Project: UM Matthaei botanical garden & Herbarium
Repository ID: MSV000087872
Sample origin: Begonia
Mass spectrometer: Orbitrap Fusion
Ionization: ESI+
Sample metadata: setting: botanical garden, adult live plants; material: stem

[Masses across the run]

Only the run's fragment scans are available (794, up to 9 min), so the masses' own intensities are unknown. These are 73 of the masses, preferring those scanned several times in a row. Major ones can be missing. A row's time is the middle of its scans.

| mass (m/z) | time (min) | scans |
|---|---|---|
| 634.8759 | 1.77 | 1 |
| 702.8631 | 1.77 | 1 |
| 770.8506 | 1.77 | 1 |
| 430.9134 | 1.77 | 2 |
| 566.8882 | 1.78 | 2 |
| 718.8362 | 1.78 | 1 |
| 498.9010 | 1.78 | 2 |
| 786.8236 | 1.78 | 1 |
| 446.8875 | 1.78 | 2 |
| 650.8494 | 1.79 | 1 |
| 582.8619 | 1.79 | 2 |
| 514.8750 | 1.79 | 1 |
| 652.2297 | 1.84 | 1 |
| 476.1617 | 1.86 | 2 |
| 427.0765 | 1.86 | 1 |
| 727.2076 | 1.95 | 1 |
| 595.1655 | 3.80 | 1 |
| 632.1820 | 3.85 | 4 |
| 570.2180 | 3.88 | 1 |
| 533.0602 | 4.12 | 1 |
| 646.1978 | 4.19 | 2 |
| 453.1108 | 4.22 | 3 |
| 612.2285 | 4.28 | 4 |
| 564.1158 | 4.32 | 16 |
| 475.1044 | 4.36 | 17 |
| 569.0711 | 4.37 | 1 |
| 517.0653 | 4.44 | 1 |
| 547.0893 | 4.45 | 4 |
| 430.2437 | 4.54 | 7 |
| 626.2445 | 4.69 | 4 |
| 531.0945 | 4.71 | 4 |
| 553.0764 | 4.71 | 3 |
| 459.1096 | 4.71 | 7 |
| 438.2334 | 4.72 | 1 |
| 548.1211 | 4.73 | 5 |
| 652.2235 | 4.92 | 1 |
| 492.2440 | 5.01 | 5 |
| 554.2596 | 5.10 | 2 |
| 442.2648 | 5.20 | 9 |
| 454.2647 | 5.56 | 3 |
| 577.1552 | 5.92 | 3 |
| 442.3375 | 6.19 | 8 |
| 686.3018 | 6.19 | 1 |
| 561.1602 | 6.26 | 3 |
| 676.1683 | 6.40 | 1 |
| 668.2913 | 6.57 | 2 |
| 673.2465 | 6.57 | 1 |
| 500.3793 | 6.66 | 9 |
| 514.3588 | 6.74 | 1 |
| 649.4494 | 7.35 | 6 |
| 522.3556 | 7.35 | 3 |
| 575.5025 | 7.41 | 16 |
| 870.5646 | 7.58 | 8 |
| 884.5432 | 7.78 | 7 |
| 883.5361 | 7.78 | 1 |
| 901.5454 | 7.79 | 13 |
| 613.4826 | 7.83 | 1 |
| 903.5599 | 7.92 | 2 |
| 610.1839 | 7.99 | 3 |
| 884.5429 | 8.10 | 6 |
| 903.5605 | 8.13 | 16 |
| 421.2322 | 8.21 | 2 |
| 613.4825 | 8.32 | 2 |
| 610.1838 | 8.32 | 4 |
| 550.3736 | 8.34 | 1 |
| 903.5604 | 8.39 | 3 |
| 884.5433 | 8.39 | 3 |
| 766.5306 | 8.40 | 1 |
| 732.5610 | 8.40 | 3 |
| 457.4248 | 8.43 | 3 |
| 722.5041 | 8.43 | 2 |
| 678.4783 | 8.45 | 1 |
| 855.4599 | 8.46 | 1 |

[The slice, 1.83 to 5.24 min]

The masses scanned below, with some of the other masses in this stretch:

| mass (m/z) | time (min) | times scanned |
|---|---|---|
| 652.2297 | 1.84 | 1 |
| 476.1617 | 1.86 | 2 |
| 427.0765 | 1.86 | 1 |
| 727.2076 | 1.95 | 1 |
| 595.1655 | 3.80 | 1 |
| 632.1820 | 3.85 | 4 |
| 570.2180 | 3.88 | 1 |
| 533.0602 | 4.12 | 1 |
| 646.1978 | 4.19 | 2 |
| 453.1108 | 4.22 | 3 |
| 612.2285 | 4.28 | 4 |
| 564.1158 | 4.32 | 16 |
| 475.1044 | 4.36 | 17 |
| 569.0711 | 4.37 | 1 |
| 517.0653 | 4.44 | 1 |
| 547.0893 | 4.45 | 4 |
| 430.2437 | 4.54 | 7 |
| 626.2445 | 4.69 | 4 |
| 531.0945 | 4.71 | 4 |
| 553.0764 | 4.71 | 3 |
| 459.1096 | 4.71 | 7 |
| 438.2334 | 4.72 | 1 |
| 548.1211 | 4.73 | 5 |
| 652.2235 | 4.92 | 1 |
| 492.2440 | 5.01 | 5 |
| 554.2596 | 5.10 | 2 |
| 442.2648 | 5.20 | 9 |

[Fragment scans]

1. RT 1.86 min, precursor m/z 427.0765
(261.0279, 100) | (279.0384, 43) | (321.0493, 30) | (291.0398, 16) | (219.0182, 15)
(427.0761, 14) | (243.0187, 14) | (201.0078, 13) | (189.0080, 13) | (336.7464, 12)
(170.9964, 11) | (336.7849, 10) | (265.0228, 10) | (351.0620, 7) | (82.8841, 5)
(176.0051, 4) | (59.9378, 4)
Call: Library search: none. Candidate ion formulas, none certain: C11H25O13P2+, score 0.33. Neutral losses: C6H10O5 to 265.0228.

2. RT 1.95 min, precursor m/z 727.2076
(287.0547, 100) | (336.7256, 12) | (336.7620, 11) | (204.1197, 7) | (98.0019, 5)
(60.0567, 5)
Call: Best ion formula, uncertain: C32H39O19+. Estimated probability 0.86. Likely class: Flavonoids.
Chance of each structure for C32H39O19 [M]+: 0.17 Cyanidin 3-(2G-xylosylrutinoside), CC1OC(OCC2OC(Oc3cc4c(O)cc(O)cc4[o+]c3-c3ccc(O)c(O)c3)C(OC3OCC(O)C(O)C3O)C(O)C2O)C(O)C(O)C1O; 0.07 CC1OC(OCC2OC(Oc3cc4c(O)cc(O)cc4[o+]c3-c3ccc(O)c(O)c3)C(OC3OC(CO)C(O)C3O)C(O)C2O)C(O)C(O)C1O; 0.06 CC1OC(Oc2cc(O)cc3[o+]c(-c4ccc(O)c(O)c4)c(OC4OC(CO)C(O)C(O)C4OC4OCC(O)C(O)C4O)cc23)C(O)C(O)C1O; 0.05 Cyanidin 3-xylosyl-rutinoside, CC1OC(OCC2OC(Oc3cc4c(O)cc(O)cc4[o+]c3-c3ccc(O)c(O)c3)C(O)C(O)C2O)C(O)C(O)C1OC1OC(CO)C(O)C1O; 0.65 none of these
Peaks: 287.0547 C15H11O6+

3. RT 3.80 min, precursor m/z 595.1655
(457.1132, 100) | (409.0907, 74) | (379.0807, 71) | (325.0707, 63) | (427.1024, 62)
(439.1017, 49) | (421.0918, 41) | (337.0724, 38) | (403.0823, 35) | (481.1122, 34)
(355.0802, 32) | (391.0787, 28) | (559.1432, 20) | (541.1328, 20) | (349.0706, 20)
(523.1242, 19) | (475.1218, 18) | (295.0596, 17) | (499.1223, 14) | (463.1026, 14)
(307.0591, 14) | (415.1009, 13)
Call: [M+H]+ of Vicenin 2 (C27H30O15); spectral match. O=c1cc(-c2ccc(O)cc2)oc2c(C3OC(CO)C(O)C(O)C3O)c(O)c(C3OC(CO)C(O)C(O)C3O)c(O)c12 The spectrum does not separate it from 5,7-dihydroxy-3-(4-hydroxyphenyl)-6,8-bis[3,4,5-trihydroxy-6-(hydroxymethyl)oxan-2-yl]chromen-4-one (O=c1c(-c2ccc(O)cc2)coc2c(C3OC(CO)C(O)C(O)C3O)c(O)c(C3OC(CO)C(O)C(O)C3O)c(O)c12). Belongs to Phenylpropanoids and polyketides > Flavonoids.
Peaks: 295.0596 C17H11O5+; 307.0591 C18H11O5+; 325.0707 C18H13O6+; 337.0724 C19H13O6+; 355.0802 C19H15O7+; 427.1024 C22H19O9+; 457.1132 C23H21O10+; 463.1026 C25H19O9+; 481.1122 C25H21O10+; 499.1223 C25H23O11+; 523.1242 C27H23O11+; 541.1328 C27H25O12+; 559.1432 C27H27O13+

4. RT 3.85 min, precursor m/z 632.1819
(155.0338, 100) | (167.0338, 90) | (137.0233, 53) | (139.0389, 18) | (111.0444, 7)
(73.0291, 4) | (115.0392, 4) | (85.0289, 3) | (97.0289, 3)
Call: Ion C26H34NO17+, likely [M+NH4]+ of C26H30O17; structure open. Estimated probability 0.96.
Peaks: 73.0291 C3H5O2+; 111.0444 C6H7O2+; 115.0392 C5H7O3+; 137.0233 C7H5O3+; 139.0389 C7H7O3+; 155.0338 C7H7O4+; 167.0338 C8H7O4+

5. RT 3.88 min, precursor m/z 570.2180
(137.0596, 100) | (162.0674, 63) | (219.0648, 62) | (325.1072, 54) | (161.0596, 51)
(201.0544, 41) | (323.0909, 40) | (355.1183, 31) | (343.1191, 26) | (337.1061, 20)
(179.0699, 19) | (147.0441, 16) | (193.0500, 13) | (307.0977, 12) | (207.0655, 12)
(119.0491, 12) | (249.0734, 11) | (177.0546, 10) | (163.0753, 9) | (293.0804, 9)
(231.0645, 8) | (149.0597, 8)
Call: Ion C26H36NO13+, likely [M+NH4]+ of C26H32O13; structure open. Estimated probability 0.98.
Chance of each structure for C26H32O13 [M+NH4]+: 0.08 COc1cc(C=CC(=O)O)ccc1OC(CO)C(O)c1ccc(OC2OC(CO)C(O)C(O)C2O)c(OC)c1; 0.05 COc1cc(C(OC2OC(CO)C(O)C(O)C2O)C(CO)Oc2ccc(C=CC(=O)O)cc2OC)ccc1O (in silico); 0.87 none of these
Peaks: 119.0491 C8H7O+; 137.0596 C8H9O2+; 147.0441 C9H7O2+; 149.0597 C9H9O2+; 161.0596 C10H9O2+; 162.0674 C10H10O2+•; 163.0753 C10H11O2+; 177.0546 C10H9O3+; 179.0699 C10H11O3+; 193.0500 C10H9O4+; 201.0544 C12H9O3+; 207.0655 C11H11O4+; 219.0648 C12H11O4+; 231.0645 C13H11O4+; 293.0804 C18H13O4+; 307.0977 C19H15O4+; 343.1191 C19H19O6+

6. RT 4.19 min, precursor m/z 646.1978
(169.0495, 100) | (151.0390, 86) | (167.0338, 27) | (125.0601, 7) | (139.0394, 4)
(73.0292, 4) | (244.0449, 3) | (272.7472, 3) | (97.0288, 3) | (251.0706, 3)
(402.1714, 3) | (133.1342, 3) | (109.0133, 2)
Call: Ion C27H36NO17+, likely [M+NH4]+ of C27H32O17; structure open. Estimated probability 0.98.
Peaks: 125.0601 C7H9O2+; 139.0394 C7H7O3+; 151.0390 C8H7O3+; 167.0338 C8H7O4+; 169.0495 C8H9O4+

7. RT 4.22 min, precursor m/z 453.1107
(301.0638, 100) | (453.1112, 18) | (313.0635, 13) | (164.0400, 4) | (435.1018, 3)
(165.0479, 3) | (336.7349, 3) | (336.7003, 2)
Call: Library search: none. Candidate ion formulas, none certain: C23H21N2O6S+, score 0.19.

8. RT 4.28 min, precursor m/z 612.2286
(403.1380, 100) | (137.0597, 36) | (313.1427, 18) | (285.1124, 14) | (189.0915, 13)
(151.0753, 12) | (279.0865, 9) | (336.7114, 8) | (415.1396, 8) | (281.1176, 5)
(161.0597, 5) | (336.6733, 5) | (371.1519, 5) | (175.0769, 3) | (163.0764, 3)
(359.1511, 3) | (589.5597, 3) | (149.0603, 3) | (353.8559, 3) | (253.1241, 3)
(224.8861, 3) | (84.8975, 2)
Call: Ion C28H38NO14+, likely [M+NH4]+ of C28H34O14; structure open. Estimated probability 0.92. Likely class: 2-arylbenzofuran flavonoids.
Peaks: 137.0597 C8H9O2+; 151.0753 C9H11O2+; 161.0597 C10H9O2+; 189.0915 C12H13O2+; 279.0865 C14H15O6+; 281.1176 C18H17O3+; 285.1124 C17H17O4+; 313.1427 C19H21O4+; 403.1380 C21H23O8+; 415.1396 C22H23O8+

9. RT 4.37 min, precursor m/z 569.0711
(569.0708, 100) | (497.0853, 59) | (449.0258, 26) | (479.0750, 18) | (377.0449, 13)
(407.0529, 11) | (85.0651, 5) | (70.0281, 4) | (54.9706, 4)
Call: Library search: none. Formula: undetermined. Fragments with one fitting formula: 85.0651 C5H9O+, 70.0281 C3H4NO+.

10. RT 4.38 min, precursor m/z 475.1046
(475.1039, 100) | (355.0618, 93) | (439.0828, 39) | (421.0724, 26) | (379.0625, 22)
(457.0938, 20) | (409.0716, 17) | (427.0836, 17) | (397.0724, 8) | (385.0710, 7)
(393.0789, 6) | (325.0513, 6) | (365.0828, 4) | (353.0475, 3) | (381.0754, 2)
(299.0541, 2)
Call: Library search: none. Candidate ion formulas, none certain: C14H23N2O16+, score 0.68. Under C14H23N2O16+: assigned product ions: 457.0938 C14H21N2O15+, 439.0828 C14H19N2O14+, 427.0836 C13H19N2O14+, 421.0724 C14H17N2O13+, 409.0716 C13H17N2O13+, 397.0724 C12H17N2O13+, 393.0789 C13H17N2O12+, 379.0625 C12H15N2O12+, 355.0618 C10H15N2O12+, 325.0513 C9H13N2O11+. Neutral losses: H2O to 457.0938, 2 H2O to 439.0828, 3 H2O to 421.0724.

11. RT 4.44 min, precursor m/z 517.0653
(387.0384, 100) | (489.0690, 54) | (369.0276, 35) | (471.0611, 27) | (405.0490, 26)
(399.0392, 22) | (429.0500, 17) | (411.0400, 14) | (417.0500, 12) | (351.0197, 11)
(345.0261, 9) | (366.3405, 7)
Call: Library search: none. Candidate ion formulas, none certain: C20H21O14S+, score 0.13. Neutral losses: CO to 489.0690, CH2O2 to 471.0611.

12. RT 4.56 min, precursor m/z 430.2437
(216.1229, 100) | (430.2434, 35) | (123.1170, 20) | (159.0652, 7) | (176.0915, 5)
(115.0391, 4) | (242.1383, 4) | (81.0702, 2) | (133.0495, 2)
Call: Likely COC(=O)CCC(=O)OCCN1C(C)(C)CC(OC(=O)CCC(=O)OC)CC1(C)C (C21H35NO8, [M+H]+). Estimated probability 0.77. Likely class: Carboxylic acids and derivatives.
Chance of each structure for C21H35NO8 [M+H]+: 0.77 COC(=O)CCC(=O)OCCN1C(C)(C)CC(OC(=O)CCC(=O)OC)CC1(C)C; 0.23 none of these
Peaks: 123.1170 C9H15+; 159.0652 C7H11O4+; 176.0915 C7H14NO4+; 216.1229 C10H18NO4+; 430.2434 C21H36NO8+ precursor

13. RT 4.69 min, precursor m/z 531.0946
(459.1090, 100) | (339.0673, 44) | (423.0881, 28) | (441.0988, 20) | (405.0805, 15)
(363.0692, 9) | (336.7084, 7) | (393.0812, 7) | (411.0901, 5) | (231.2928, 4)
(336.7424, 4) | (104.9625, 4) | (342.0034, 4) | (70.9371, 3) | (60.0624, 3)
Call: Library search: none. Candidate ion formulas, none certain: C19H24NaO16+, score 0.30; C25H23O11S+, score 0.18.

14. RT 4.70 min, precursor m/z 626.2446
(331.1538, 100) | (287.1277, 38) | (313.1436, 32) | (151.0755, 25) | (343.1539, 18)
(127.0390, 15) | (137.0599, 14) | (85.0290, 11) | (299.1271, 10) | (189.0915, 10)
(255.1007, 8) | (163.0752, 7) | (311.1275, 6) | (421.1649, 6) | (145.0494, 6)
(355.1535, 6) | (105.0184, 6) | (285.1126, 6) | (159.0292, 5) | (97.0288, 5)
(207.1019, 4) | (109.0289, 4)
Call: Ion C29H40NO14+, likely [M+NH4]+ of C29H36O14; structure open. Estimated probability 0.95.
Chance of each structure for C29H36O14 [M+NH4]+: 0.21 COc1cc(C2Oc3c(OC)cc(CCCO)cc3C2COC2OC(COC(=O)CC(=O)O)C(O)C(O)C2O)ccc1O (in silico); 0.79 none of these
Peaks: 85.0290 C4H5O2+; 97.0288 C5H5O2+; 105.0184 C3H5O4+; 109.0289 C6H5O2+; 127.0390 C6H7O3+; 137.0599 C8H9O2+; 145.0494 C6H9O4+; 151.0755 C9H11O2+; 159.0292 C6H7O5+; 163.0752 C10H11O2+; 189.0915 C12H13O2+; 207.1019 C12H15O3+; 255.1007 C16H15O3+; 285.1126 C17H17O4+; 287.1277 C17H19O4+; 299.1271 C18H19O4+; 311.1275 C19H19O4+; 313.1436 C19H21O4+; 331.1538 C19H23O5+; 343.1539 C20H23O5+; 355.1535 C21H23O5+

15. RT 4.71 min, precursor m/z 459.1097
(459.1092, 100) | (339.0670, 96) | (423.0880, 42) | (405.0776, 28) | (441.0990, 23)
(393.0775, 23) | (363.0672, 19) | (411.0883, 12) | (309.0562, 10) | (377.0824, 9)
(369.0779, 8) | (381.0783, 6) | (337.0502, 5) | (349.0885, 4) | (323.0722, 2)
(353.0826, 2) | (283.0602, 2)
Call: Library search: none. Candidate ion formulas, none certain: C14H23N2O15+, score 0.77; C15H27N2O10S2+, score 0.18. Under C14H23N2O15+: assigned product ions: 441.0990 C14H21N2O14+, 423.0880 C14H19N2O13+, 411.0883 C13H19N2O13+, 405.0776 C14H17N2O12+, 393.0775 C13H17N2O12+, 381.0783 C12H17N2O12+, 377.0824 C13H17N2O11+, 369.0779 C11H17N2O12+, 363.0672 C12H15N2O11+, 339.0670 C10H15N2O11+, 337.0502 C10H13N2O11+, 309.0562 C9H13N2O10+. Neutral losses: H2O to 441.0990, 2 H2O to 423.0880, 3 H2O to 405.0776.

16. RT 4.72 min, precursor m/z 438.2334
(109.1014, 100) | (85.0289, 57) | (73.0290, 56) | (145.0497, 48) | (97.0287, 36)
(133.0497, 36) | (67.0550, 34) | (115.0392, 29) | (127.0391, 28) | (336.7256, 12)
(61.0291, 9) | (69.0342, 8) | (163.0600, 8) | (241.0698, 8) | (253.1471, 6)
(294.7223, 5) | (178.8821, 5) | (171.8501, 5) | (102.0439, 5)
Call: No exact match. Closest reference: 1-Octen-3-yl primeveroside, C=CC(CCCCC)OC1OC(COC2OCC(O)C(O)C2O)C(O)C(O)C1O ([M+NH4]+ 440.2490), shifted by -2.0157 (-H2). 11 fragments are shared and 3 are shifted. That gives C19H32O10 ([M+NH4]+). Treat the relationship as a lead only.
Peaks: 61.0291 C2H5O2+; 67.0550 C5H7+; 69.0342 C4H5O+; 73.0290 C3H5O2+; 85.0289 C4H5O2+; 97.0287 C5H5O2+; 109.1014 C8H13+; 115.0392 C5H7O3+; 127.0391 C6H7O3+; 133.0497 C5H9O4+; 145.0497 C6H9O4+; 163.0600 C6H11O5+

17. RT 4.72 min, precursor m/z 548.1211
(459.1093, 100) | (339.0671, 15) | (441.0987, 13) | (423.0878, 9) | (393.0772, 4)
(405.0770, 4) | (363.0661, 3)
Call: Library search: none. Candidate ion formulas, none certain: C16H26N3O18+, score 0.19.

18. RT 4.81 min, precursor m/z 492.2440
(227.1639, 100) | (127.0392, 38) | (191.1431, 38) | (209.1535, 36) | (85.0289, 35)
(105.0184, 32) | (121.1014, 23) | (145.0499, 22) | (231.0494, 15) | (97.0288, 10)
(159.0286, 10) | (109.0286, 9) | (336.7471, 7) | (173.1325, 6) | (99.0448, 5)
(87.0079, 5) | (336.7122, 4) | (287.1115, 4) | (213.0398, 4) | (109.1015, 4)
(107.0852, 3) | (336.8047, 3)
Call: Ion C22H38NO11+, likely [M+NH4]+ of C22H34O11; structure open. Estimated probability 0.94.
Peaks: 85.0289 C4H5O2+; 87.0079 C3H3O3+; 97.0288 C5H5O2+; 99.0448 C5H7O2+; 105.0184 C3H5O4+; 109.0286 C6H5O2+; 121.1014 C9H13+; 127.0392 C6H7O3+; 145.0499 C6H9O4+; 159.0286 C6H7O5+; 173.1325 C13H17+; 191.1431 C13H19O+; 209.1535 C13H21O2+; 227.1639 C13H23O3+; 231.0494 C9H11O7+

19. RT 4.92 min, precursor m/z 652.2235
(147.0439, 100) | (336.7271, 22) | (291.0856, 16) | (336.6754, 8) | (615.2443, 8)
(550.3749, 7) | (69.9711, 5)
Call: Best ion formula, uncertain: C30H38NO15+. Estimated probability 0.71.
Chance of each structure for C30H34O15 [M+NH4]+: 0.11 Lapathoside D, O=C(C=Cc1ccc(O)cc1)OCC1OC(CO)(OC2OC(CO)C(O)C(O)C2O)C(OC(=O)C=Cc2ccc(O)cc2)C1O; 0.89 none of these
Peaks: 147.0439 C9H7O2+; 291.0856 C15H15O6+

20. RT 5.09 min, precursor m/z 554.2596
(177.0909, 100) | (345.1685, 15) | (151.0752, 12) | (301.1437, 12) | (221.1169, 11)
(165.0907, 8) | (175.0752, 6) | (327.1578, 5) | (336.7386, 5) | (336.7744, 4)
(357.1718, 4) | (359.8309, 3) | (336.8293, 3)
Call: Tentatively COc1ccc(C2Oc3c(OC)cc(CCCO)cc3C2COC2OC(CO)C(O)C(O)C2O)cc1OC or a related isomer (C27H36O11, [M+NH4]+). Estimated probability 0.51.
Peaks: 151.0752 C9H11O2+; 165.0907 C10H13O2+; 175.0752 C11H11O2+; 177.0909 C11H13O2+; 221.1169 C13H17O3+; 301.1437 C18H21O4+; 327.1578 C20H23O4+; 345.1685 C20H25O5+

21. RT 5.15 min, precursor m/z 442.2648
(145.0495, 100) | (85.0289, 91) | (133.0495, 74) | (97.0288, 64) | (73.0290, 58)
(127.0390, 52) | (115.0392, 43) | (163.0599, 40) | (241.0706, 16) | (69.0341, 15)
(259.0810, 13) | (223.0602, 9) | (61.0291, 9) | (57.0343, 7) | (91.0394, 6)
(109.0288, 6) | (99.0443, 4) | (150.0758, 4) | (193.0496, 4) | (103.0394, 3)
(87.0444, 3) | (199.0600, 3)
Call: Neutral formula C19H36O10 ([M+NH4]+); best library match 2-octoxy-6-[[(2S,3R,4S,5R)-3,4,5-trihydroxyoxan-2-yl]oxymethyl]oxane-3,4,5-triol, SMILES C1(O)C(O)C(COC2OCC(O)C(O)C2O)OC(OCCCCCCCC)C1O. A positional isomer or stereoisomer could give the same spectrum. Class: Lipids and lipid-like molecules / Fatty Acyls.
Peaks: 57.0343 C3H5O+; 61.0291 C2H5O2+; 69.0341 C4H5O+; 73.0290 C3H5O2+; 85.0289 C4H5O2+; 87.0444 C4H7O2+; 91.0394 C3H7O3+; 97.0288 C5H5O2+; 99.0443 C5H7O2+; 103.0394 C4H7O3+; 109.0288 C6H5O2+; 115.0392 C5H7O3+; 127.0390 C6H7O3+; 133.0495 C5H9O4+; 145.0495 C6H9O4+; 150.0758 C5H12NO4+; 163.0599 C6H11O5+; 193.0496 C10H9O4+; 199.0600 C9H11O5+; 223.0602 C11H11O5+; 241.0706 C11H13O6+

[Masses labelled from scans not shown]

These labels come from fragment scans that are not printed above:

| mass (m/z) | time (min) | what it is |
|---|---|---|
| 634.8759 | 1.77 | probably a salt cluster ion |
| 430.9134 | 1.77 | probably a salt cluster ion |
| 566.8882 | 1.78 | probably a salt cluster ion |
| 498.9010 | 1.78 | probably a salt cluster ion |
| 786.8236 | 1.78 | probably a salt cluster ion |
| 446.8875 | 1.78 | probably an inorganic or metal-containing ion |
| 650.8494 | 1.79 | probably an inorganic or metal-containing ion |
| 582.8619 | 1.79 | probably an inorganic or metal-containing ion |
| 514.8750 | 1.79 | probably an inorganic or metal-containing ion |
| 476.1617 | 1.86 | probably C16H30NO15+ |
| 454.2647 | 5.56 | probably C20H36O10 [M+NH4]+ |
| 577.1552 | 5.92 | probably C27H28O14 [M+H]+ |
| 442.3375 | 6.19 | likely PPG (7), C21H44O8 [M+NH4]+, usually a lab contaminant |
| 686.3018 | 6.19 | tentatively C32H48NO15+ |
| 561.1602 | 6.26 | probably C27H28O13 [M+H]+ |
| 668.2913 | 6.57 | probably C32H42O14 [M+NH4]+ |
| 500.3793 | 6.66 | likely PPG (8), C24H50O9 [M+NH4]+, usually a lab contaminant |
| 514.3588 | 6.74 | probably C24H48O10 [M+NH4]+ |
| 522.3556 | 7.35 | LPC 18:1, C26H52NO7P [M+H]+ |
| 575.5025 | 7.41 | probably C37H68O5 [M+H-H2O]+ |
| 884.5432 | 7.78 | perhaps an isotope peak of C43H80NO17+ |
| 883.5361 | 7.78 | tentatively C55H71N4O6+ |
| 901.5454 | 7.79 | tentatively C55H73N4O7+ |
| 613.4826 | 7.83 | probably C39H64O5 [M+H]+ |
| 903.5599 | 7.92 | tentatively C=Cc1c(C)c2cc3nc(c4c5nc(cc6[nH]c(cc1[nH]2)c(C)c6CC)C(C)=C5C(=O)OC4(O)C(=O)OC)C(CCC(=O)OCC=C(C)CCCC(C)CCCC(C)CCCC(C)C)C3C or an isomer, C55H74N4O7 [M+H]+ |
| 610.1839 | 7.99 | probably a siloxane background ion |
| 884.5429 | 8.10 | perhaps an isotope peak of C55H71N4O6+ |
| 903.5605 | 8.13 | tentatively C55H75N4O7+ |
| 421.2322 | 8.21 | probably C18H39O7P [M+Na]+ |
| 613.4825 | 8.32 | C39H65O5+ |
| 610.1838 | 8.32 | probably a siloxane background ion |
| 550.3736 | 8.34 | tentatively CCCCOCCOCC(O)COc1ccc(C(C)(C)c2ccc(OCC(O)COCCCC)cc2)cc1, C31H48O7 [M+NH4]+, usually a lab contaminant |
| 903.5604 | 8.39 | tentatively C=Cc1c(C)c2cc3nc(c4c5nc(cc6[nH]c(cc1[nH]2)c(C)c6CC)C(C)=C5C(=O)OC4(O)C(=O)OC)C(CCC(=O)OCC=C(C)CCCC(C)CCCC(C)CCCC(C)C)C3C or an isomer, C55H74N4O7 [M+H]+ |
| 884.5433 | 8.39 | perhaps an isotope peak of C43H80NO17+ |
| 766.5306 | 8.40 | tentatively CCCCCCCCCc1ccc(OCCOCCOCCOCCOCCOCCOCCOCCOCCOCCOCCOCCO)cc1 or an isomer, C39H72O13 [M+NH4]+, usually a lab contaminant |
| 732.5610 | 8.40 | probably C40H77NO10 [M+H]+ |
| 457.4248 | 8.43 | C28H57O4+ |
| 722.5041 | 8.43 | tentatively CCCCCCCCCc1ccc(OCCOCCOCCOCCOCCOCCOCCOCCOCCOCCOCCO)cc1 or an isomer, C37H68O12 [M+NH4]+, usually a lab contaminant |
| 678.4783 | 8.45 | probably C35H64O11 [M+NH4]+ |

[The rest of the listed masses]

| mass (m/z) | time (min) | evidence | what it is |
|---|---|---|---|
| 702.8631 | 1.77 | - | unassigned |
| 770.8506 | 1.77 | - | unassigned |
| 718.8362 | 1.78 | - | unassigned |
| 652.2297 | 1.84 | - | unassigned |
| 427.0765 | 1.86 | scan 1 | unassigned |
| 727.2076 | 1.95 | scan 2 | tentatively C32H39O19+ |
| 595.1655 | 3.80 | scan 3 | putatively Vicenin 2 or an isomer, C27H30O15 [M+H]+ |
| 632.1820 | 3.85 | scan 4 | probably C26H30O17 [M+NH4]+ |
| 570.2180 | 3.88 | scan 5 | probably C26H32O13 [M+NH4]+ |
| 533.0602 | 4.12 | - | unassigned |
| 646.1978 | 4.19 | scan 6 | probably C27H32O17 [M+NH4]+ |
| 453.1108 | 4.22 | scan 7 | unassigned |
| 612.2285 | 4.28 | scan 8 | probably C28H34O14 [M+NH4]+ |
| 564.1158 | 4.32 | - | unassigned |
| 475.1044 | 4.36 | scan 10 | unassigned |
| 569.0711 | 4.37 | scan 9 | unassigned |
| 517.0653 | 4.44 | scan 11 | unassigned |
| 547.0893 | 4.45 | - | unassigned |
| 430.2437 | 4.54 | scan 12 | likely COC(=O)CCC(=O)OCCN1C(C)(C)CC(OC(=O)CCC(=O)OC)CC1(C)C, C21H35NO8 [M+H]+, usually a lab contaminant |
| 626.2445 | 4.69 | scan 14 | probably C29H36O14 [M+NH4]+ |
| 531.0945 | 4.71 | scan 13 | unassigned |
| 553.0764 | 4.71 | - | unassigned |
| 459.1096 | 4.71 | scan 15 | unassigned |
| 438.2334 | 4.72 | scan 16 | probably C19H32O10 [M+NH4]+ |
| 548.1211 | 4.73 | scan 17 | unassigned |
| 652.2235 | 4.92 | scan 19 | tentatively C30H38NO15+ |
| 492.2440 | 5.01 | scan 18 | probably C22H34O11 [M+NH4]+ |
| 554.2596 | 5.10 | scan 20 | tentatively COc1ccc(C2Oc3c(OC)cc(CCCO)cc3C2COC2OC(CO)C(O)C(O)C2O)cc1OC or an isomer, C27H36O11 [M+NH4]+ |
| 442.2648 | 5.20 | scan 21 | putatively 2-octoxy-6-[[(2S,3R,4S,5R)-3,4,5-trihydroxyoxan-2-yl]oxymethyl]oxane-3,4,5-triol or an isomer, C19H36O10 [M+NH4]+ |
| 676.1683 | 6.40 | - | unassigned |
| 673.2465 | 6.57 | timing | probably [M+Na]+ of the molecule that gives 668.2913 (C32H42O14) |
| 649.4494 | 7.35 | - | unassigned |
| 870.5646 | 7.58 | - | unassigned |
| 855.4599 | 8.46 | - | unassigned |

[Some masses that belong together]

- At 6.57 min, 2 masses probably come from one molecule, C32H42O14: 668.2913 [M+NH4]+ and 673.2465 [M+Na]+.